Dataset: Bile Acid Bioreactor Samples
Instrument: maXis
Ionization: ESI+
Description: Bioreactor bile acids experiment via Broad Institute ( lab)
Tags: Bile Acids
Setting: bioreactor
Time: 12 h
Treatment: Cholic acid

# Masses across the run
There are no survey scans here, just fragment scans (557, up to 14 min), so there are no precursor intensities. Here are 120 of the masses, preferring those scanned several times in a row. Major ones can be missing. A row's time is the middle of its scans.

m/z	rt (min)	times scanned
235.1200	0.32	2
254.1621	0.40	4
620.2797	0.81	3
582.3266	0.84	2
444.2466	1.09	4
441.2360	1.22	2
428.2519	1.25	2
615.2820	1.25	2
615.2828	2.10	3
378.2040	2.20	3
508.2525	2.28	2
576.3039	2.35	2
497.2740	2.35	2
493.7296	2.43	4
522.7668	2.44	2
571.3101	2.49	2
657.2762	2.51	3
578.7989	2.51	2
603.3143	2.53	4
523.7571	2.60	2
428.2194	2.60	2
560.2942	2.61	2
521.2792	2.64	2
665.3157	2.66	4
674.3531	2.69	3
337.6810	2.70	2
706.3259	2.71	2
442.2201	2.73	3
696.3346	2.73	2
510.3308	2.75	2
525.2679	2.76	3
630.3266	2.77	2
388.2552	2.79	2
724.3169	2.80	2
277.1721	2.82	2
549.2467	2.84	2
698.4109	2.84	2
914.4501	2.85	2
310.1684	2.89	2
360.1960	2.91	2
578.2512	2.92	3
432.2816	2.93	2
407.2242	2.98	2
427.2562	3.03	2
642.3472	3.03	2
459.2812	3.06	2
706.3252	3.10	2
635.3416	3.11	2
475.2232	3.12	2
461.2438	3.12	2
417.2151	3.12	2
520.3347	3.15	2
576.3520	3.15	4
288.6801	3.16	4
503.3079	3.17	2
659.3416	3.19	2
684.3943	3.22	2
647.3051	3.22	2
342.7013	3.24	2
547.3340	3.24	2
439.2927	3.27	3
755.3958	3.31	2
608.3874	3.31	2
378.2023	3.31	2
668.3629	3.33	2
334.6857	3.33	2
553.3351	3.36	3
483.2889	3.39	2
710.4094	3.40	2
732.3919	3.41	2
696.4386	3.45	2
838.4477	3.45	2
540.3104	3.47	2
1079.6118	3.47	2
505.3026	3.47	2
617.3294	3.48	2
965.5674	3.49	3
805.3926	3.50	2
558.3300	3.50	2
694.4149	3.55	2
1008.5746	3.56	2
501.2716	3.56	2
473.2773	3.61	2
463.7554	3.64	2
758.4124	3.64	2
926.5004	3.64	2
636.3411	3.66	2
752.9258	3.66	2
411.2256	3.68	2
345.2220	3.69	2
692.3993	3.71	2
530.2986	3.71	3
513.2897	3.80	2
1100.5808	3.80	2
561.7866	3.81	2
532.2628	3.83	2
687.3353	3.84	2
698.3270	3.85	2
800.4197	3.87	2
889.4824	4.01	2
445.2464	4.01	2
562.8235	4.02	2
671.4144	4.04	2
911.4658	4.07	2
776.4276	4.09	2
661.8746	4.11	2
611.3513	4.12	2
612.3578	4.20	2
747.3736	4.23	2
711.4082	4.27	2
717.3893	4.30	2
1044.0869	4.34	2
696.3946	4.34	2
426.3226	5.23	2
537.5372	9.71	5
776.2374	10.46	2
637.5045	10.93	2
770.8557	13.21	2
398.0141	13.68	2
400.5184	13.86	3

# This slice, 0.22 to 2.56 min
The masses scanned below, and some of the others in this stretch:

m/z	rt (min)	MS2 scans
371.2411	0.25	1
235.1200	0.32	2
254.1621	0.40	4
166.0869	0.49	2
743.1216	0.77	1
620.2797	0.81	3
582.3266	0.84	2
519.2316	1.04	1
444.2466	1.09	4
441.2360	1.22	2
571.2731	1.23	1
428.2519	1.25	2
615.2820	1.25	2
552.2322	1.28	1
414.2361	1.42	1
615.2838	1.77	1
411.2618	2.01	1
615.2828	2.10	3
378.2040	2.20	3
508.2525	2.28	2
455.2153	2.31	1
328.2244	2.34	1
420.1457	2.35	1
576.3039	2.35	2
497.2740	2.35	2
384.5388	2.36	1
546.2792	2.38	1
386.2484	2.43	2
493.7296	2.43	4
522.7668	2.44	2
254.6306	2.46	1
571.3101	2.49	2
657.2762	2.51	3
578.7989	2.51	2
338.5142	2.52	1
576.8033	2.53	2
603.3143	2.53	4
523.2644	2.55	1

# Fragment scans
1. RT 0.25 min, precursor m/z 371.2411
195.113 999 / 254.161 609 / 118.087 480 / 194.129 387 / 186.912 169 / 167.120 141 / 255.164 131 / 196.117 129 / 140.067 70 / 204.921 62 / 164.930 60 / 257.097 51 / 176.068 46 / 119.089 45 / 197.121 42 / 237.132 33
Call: Low-mass fragments fit 167.120 C9H15N2O+, 118.087 C5H12NO2+.

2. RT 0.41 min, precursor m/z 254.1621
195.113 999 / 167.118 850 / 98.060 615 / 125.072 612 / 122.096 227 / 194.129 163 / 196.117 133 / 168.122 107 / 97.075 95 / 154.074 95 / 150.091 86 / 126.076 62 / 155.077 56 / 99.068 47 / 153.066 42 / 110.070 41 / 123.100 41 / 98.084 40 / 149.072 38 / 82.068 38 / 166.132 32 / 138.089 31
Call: Tentatively Verpacamide A, NC(N)=NCCCC1NC(=O)C2CCCN2C1=O or a related isomer (C11H19N5O2, [M+H]+). Estimated probability 0.66. Class: Carboxylic acids and derivatives.
Assigned peaks: 97.075 C5H9N2+ | 98.060 C5H8NO+ | 110.070 C5H8N3+ | 122.096 C8H12N+ | 125.072 C6H9N2O+ | 150.091 C9H12NO+ | 153.066 C7H9N2O2+ | 167.118 C9H15N2O+ | 194.129 C10H16N3O+ | 195.113 C10H15N2O2+

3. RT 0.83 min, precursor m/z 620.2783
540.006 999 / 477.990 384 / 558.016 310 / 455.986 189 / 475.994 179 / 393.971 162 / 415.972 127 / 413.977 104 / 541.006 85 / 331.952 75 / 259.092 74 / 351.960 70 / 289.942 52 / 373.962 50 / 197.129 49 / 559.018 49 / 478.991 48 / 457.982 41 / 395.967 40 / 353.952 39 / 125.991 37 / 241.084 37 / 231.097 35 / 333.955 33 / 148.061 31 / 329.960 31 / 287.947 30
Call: Tentative composition C25H42N5O13+. A better scan would help confirm this. Some main peaks are unassigned, so the spectrum may be mixed.

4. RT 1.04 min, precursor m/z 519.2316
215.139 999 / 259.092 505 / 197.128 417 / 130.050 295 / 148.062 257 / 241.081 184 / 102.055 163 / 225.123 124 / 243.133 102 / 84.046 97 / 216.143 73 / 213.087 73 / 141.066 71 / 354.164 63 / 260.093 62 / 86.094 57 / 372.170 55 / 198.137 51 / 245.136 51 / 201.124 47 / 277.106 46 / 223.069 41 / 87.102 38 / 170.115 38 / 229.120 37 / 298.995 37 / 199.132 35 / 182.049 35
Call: Likely formula C21H34N4O11 ([M+H]+, ion C21H35N4O11+). Estimated probability 0.97. Class: Polypeptides.
Assigned peaks: 84.046 C4H6NO+ | 102.055 C4H8NO2+ | 130.050 C5H8NO3+ | 141.066 C6H9N2O2+ | 148.062 C5H10NO4+ | 197.128 C10H17N2O2+ | 201.124 C9H17N2O3+ | 213.087 C9H13N2O4+ | 215.139 C10H19N2O3+ | 225.123 C11H17N2O3+ | 243.133 C11H19N2O4+ | 245.136 C12H21O5+ | 259.092 C10H15N2O6+ | 354.164 C16H24N3O6+
Candidates for C21H34N4O11 [M+H]+, with the chance of each: CC(C)CC(NC(=O)C(N)CCC(=O)O)C(=O)NC(CCC(=O)O)C(=O)NC(CCC(=O)O)C(=O)O (in silico) (0.15) | not listed (0.85)

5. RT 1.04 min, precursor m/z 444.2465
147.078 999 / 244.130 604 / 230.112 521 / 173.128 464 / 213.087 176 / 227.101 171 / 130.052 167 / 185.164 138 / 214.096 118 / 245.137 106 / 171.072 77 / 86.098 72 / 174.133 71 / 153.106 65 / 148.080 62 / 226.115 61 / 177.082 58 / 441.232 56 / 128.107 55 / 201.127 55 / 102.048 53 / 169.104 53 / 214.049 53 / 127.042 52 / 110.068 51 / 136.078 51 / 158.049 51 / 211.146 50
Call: Likely formula C19H33N5O7 ([M+H]+, ion C19H34N5O7+). A better scan would help confirm this. Estimated probability 0.91.
Assigned peaks: 86.098 C5H12N+ | 128.107 C7H14NO+ | 147.078 C5H11N2O3+ | 173.128 C8H17N2O2+ | 185.164 C10H21N2O+ | 201.127 C14H17O+ | 213.087 C9H13N2O4+ | 214.049 C12H8NO3+ | 214.096 C12H12N3O+ | 226.115 C5H16N5O5+ | 230.112 C9H16N3O4+
Candidates for C19H33N5O7 [M+H]+, with the chance of each: CC(C)C(NC(=O)C(N)C(C)O)C(=O)N1CCCC1C(=O)NC(CCC(N)=O)C(=O)O (in silico) (0.07) | CCC(C)C(NC(=O)C(N)CO)C(=O)N1CCCC1C(=O)NC(CCC(N)=O)C(=O)O (in silico) (0.05) | not listed (0.88)

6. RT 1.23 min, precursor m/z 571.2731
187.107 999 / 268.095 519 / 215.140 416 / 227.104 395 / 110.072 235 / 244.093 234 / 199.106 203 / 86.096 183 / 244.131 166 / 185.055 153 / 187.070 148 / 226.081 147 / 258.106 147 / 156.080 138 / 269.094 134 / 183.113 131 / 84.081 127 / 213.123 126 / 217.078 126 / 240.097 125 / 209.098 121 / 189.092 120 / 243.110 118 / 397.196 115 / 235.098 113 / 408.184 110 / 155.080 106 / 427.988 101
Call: Low-mass fragments fit 86.096 C5H12N+, 84.081 C5H10N+. Often a marker: 86.096 (leucine or isoleucine immonium); isomers are possible.

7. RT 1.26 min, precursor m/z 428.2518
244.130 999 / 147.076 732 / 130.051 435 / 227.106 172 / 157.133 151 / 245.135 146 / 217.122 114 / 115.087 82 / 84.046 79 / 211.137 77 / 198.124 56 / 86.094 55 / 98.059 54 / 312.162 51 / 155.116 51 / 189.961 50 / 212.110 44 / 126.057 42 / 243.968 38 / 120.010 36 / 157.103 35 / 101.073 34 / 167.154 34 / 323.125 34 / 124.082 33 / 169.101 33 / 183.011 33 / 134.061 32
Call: Likely formula C19H33N5O6 ([M+H]+, ion C19H34N5O6+). Estimated probability 0.92. Class: Polypeptides. A better scan would help confirm this.
Assigned peaks: 84.046 C4H6NO+ | 115.087 C5H11N2O+ | 130.051 C5H8NO3+ | 147.076 C5H11N2O3+ | 157.133 C8H17N2O+ | 198.124 C9H16N3O2+ | 217.122 C14H17O2+ | 227.106 C15H15O2+ | 244.130 C10H18N3O4+
Candidates for C19H33N5O6 [M+H]+, with the chance of each: CCC(C)C(NC(=O)C(C)N)C(=O)N1CCCC1C(=O)NC(CCC(N)=O)C(=O)O (in silico) (0.12) | CC(C)CC(NC(=O)C(C)N)C(=O)N1CCCC1C(=O)NC(CCC(N)=O)C(=O)O (in silico) (0.08) | not listed (0.80)

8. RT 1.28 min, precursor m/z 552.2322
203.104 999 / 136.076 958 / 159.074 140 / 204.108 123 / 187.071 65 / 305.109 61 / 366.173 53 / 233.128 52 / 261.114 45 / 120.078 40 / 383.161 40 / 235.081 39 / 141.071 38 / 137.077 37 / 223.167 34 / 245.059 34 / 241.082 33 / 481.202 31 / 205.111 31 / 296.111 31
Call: Tentatively CC(NC(=O)C(N)CC(=O)O)C(=O)NC(Cc1ccc(O)cc1)C(=O)N1CCCC1C(=O)NC(CO)C(=O)O or a related isomer (C24H33N5O10, [M+H]+). Estimated probability 0.54. Class: Polypeptides.
Assigned peaks: 136.076 C8H10NO+ | 187.071 C7H11N2O4+ | 203.104 C8H15N2O4+ | 233.128 C13H17N2O2+ | 305.109 C10H17N4O7+

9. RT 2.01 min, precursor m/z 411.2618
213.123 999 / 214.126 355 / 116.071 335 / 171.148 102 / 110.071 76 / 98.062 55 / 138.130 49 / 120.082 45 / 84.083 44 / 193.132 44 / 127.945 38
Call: [M+H]+ of C20H34N4O5; probably CC(C)C(N)C(=O)NC(C(=O)N1CCCC1C(=O)N1CCCC1C(=O)O)C(C)C or a near isomer. Estimated probability 0.77. Class: Polypeptides.
Assigned peaks: 110.071 C5H8N3+ | 116.071 C5H10NO2+ | 120.082 C8H10N+ | 171.148 C9H19N2O+ | 193.132 C11H17N2O+ | 213.123 C10H17N2O3+

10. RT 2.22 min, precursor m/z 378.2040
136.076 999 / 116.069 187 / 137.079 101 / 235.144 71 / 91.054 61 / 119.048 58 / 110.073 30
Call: [M+H]+ of C19H27N3O5; probably Tyr-Val-Pro, CC(C)C(NC(=O)C(N)Cc1ccc(O)cc1)C(=O)N1CCCC1C(=O)O or a near isomer. Estimated probability 0.76. Class: Carboxylic acids and derivatives.
Assigned peaks: 91.054 C7H7+ | 116.069 C5H10NO2+ | 119.048 C8H7O+ | 136.076 C8H10NO+ | 235.144 C13H19N2O2+

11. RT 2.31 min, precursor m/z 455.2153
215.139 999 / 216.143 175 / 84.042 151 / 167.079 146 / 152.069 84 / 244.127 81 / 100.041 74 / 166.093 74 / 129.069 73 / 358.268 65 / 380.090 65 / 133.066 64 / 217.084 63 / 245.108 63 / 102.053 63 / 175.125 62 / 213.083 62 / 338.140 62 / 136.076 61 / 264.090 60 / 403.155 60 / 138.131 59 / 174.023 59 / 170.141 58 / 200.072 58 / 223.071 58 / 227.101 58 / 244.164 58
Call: Likely formula C20H30N4O8 ([M+H]+, ion C20H31N4O8+). A better scan would help confirm this. Estimated probability 0.86.
Assigned peaks: 100.041 C4H6NO2+ | 129.069 C10H9+ | 133.066 C9H9O+ | 136.076 C8H10NO+ | 174.023 C2H8NO8+ | 200.072 C12H10NO2+ | 213.083 C4H13N4O6+ | 215.139 C10H19N2O3+ | 223.071 C10H11N2O4+ | 227.101 C10H15N2O4+ | 244.127 C10H18N3O4+ | 244.164 C11H22N3O3+
Candidates for C20H30N4O8 [M+H]+, with the chance of each: CC(C)C(NC(=O)C1CCCN1C(=O)C(CCC(=O)O)NC(=O)C1CCC(=O)N1)C(=O)O (in silico) (0.13) | not listed (0.87)

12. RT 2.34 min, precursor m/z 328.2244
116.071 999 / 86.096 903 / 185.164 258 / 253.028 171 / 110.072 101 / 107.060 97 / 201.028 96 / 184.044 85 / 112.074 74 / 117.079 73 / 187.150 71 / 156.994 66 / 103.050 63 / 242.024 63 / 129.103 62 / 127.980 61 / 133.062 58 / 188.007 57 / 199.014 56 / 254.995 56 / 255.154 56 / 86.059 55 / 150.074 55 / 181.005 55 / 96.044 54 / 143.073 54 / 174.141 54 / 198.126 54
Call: Tentatively Ile-Val-Pro, CCC(C)C(N)C(=O)NC(C(=O)N1CCCC1C(=O)O)C(C)C or a related isomer (C16H29N3O4, [M+H]+). A better scan would help confirm this. Estimated probability 0.50.
Assigned peaks: 86.059 C4H8NO+ | 86.096 C5H12N+ | 96.044 C5H6NO+ | 103.050 C3H7N2O2+ | 107.060 C6H7N2+ | 110.072 C5H8N3+ | 112.074 C6H10NO+ | 116.071 C5H10NO2+ | 129.103 C6H13N2O+ | 133.062 C4H9N2O3+ | 150.074 C5H12NO4+ | 185.164 C10H21N2O+ | 187.150 C14H19+
Candidates for C16H29N3O4 [M+H]+, with the chance of each: Ile-Val-Pro, CCC(C)C(N)C(=O)NC(C(=O)N1CCCC1C(=O)O)C(C)C (0.07) | Leu-Val-Pro, CC(C)CC(N)C(=O)NC(C(=O)N1CCCC1C(=O)O)C(C)C (0.03) | Val-Ile-Pro, CCC(C)C(NC(=O)C(N)C(C)C)C(=O)N1CCCC1C(=O)O (0.03) | not listed (0.87)

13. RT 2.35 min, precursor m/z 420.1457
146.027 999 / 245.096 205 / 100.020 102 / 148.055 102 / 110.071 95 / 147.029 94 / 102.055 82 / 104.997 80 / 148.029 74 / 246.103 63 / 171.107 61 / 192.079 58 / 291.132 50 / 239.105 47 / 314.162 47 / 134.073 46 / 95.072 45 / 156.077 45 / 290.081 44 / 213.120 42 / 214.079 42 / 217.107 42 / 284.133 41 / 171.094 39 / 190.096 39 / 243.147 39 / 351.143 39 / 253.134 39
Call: Likely formula C16H25N3O8S ([M+H]+, ion C16H26N3O8S+). Estimated probability 0.76.
Assigned peaks: 100.020 C4H6NS+ | 102.055 C4H8NO2+ | 110.071 C5H8N3+ | 134.073 C4H12N3S+ | 146.027 C5H8NO2S+ | 148.055 C4H10N3OS+ | 156.077 C6H10N3O2+ | 239.105 C8H19N2O4S+ | 291.132 C15H19N2O4+ | 314.162 C15H24NO6+

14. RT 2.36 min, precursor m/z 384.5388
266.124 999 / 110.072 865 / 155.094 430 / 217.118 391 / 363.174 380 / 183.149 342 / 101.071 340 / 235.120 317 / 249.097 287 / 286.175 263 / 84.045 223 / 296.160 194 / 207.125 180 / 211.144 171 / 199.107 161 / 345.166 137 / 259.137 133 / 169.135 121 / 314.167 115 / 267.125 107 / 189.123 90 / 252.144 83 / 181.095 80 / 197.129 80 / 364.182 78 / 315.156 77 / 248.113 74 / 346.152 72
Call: Low-mass fragments fit 101.071 C4H9N2O+, 84.045 C4H6NO+. Often a marker: 84.045 (glutamate or glutamine fragment); isomers are possible.

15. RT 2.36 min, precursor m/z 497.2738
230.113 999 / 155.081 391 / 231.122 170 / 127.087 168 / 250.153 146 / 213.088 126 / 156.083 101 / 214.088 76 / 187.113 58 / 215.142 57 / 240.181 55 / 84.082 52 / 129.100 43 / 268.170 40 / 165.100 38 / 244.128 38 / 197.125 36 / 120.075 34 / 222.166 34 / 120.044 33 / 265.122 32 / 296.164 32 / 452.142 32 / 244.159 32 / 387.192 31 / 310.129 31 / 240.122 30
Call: Tentatively CCC(C)C(NC(=O)C1CCCN1C(=O)CN)C(=O)N1CCCC1C(=O)NC(CC(N)=O)C(=O)O or a related isomer (C22H36N6O7, [M+H]+). Estimated probability 0.51. Class: Polypeptides.
Assigned peaks: 84.082 C5H10N+ | 127.087 C6H11N2O+ | 155.081 C7H11N2O2+ | 187.113 C13H15O+ | 214.088 C13H12NO2+ | 215.142 C15H19O+ | 230.113 C9H16N3O4+ | 240.181 C11H22N5O+ | 268.170 C18H22NO+
Candidates for C22H36N6O7 [M+H]+, with the chance of each: CCC(C)C(NC(=O)C1CCCN1C(=O)CN)C(=O)N1CCCC1C(=O)NC(CC(N)=O)C(=O)O (0.22) | CC(C)CC(NC(=O)C1CCCN1C(=O)CN)C(=O)N1CCCC1C(=O)NC(CC(N)=O)C(=O)O (in silico) (0.06) | not listed (0.72)

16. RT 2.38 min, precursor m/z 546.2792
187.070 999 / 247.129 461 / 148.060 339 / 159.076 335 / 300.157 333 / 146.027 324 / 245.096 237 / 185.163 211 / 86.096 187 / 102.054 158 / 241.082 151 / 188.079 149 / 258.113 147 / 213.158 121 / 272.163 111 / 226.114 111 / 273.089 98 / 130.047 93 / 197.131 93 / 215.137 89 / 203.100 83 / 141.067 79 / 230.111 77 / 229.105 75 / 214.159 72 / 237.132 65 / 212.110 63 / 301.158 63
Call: Likely formula C23H39N5O10 ([M+H]+, ion C23H40N5O10+). Estimated probability 0.75.
Assigned peaks: 86.096 C5H12N+ | 102.054 C4H8NO2+ | 141.067 C6H9N2O2+ | 159.076 C6H11N2O3+ | 214.159 C15H20N+ | 226.114 C5H16N5O5+ | 241.082 C10H13N2O5+ | 247.129 C10H19N2O5+ | 258.113 C15H16NO3+

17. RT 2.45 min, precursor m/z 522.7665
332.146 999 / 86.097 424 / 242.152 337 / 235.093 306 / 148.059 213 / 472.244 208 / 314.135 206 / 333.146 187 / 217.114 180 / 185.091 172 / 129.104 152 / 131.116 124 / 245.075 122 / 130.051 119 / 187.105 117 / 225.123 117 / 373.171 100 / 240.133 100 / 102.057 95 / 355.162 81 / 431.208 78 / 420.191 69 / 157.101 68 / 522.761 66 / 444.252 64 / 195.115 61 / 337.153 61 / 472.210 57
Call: Low-mass fragments fit 102.057 C4H8NO2+, 86.097 C5H12N+. Often a marker: 86.097 (leucine or isoleucine immonium); isomers are possible.

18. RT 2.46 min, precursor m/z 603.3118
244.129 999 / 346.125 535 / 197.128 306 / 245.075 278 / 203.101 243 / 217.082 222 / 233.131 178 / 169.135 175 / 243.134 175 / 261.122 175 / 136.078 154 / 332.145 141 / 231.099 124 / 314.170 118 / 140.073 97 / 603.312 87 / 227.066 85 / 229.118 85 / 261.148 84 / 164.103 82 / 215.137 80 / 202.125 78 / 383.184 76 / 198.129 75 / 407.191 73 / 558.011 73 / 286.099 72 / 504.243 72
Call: [M+H]+ of C29H42N6O8; probably CC(C)C(N)C(=O)N1CCCC1C(=O)NC(Cc1ccc(O)cc1)C(=O)N1CCCC1C(=O)NC(CCC(N)=O)C(=O)O or a near isomer. Estimated probability 0.71. Class: Polypeptides.
Assigned peaks: 164.103 C5H14N3O3+ | 169.135 C9H17N2O+ | 197.128 C10H17N2O2+ | 203.101 C8H15N2O4+ | 244.129 C10H18N3O4+ | 332.145 C13H22N3O7+ | 504.243 C24H34N5O7+ | 603.312 C29H43N6O8+ (precursor)

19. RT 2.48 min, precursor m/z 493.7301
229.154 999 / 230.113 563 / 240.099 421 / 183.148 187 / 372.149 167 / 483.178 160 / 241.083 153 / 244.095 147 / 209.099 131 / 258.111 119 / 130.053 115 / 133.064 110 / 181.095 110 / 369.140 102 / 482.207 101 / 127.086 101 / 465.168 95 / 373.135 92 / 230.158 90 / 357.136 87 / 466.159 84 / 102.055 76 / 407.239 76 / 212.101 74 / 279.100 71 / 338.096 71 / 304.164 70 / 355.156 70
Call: Low-mass fragments fit 102.055 C4H8NO2+.

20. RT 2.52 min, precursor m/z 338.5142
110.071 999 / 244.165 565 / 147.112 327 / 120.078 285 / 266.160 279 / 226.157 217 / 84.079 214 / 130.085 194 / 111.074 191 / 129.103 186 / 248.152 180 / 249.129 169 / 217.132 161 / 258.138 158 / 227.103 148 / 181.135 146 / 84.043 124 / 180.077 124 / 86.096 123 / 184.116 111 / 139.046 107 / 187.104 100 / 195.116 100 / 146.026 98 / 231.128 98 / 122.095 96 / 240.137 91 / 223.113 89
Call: Low-mass fragments fit 86.096 C5H12N+, 84.079 C5H10N+. Often a marker: 84.079 (lysine or pipecolate immonium); isomers are possible.

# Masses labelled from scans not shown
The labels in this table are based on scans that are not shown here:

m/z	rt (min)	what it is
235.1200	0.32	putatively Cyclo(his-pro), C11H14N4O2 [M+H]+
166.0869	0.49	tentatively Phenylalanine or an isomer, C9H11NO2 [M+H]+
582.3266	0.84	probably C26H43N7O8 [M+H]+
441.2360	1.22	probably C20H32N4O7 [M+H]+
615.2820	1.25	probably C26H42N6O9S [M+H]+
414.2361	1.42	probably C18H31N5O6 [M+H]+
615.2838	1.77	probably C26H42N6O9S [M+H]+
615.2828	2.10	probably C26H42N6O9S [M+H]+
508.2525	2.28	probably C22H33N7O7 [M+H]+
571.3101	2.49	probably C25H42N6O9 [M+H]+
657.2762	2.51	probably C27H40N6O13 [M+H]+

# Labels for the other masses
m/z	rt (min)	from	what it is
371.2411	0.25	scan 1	unassigned
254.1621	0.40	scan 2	tentatively Verpacamide A or an isomer, C11H19N5O2 [M+H]+
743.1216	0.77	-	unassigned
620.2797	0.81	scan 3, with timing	tentatively C25H42N5O13+ (the spectrum may be mixed), though it may just be [M+K]+ of the molecule that gives 582.3266 (C26H43N7O8)
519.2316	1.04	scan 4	probably C21H34N4O11 [M+H]+
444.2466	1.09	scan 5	probably C19H33N5O7 [M+H]+
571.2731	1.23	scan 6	unassigned
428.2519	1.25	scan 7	probably C19H33N5O6 [M+H]+
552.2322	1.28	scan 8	tentatively CC(NC(=O)C(N)CC(=O)O)C(=O)NC(Cc1ccc(O)cc1)C(=O)N1CCCC1C(=O)NC(CO)C(=O)O or an isomer, C24H33N5O10 [M+H]+
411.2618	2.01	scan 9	likely CC(C)C(N)C(=O)NC(C(=O)N1CCCC1C(=O)N1CCCC1C(=O)O)C(C)C or an isomer, C20H34N4O5 [M+H]+
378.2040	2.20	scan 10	likely Tyr-Val-Pro or an isomer, C19H27N3O5 [M+H]+
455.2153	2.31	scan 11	probably C20H30N4O8 [M+H]+
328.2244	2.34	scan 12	tentatively Ile-Val-Pro or an isomer, C16H29N3O4 [M+H]+
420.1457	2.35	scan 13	probably C16H25N3O8S [M+H]+
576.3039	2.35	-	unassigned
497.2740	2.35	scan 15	tentatively CCC(C)C(NC(=O)C1CCCN1C(=O)CN)C(=O)N1CCCC1C(=O)NC(CC(N)=O)C(=O)O or an isomer, C22H36N6O7 [M+H]+
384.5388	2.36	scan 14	unassigned
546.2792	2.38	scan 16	probably C23H39N5O10 [M+H]+
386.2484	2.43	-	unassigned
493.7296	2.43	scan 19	unassigned
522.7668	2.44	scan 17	unassigned
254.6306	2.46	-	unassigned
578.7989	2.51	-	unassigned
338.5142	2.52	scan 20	unassigned
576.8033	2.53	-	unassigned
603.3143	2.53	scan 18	likely CC(C)C(N)C(=O)N1CCCC1C(=O)NC(Cc1ccc(O)cc1)C(=O)N1CCCC1C(=O)NC(CCC(N)=O)C(=O)O or an isomer, C29H42N6O8 [M+H]+
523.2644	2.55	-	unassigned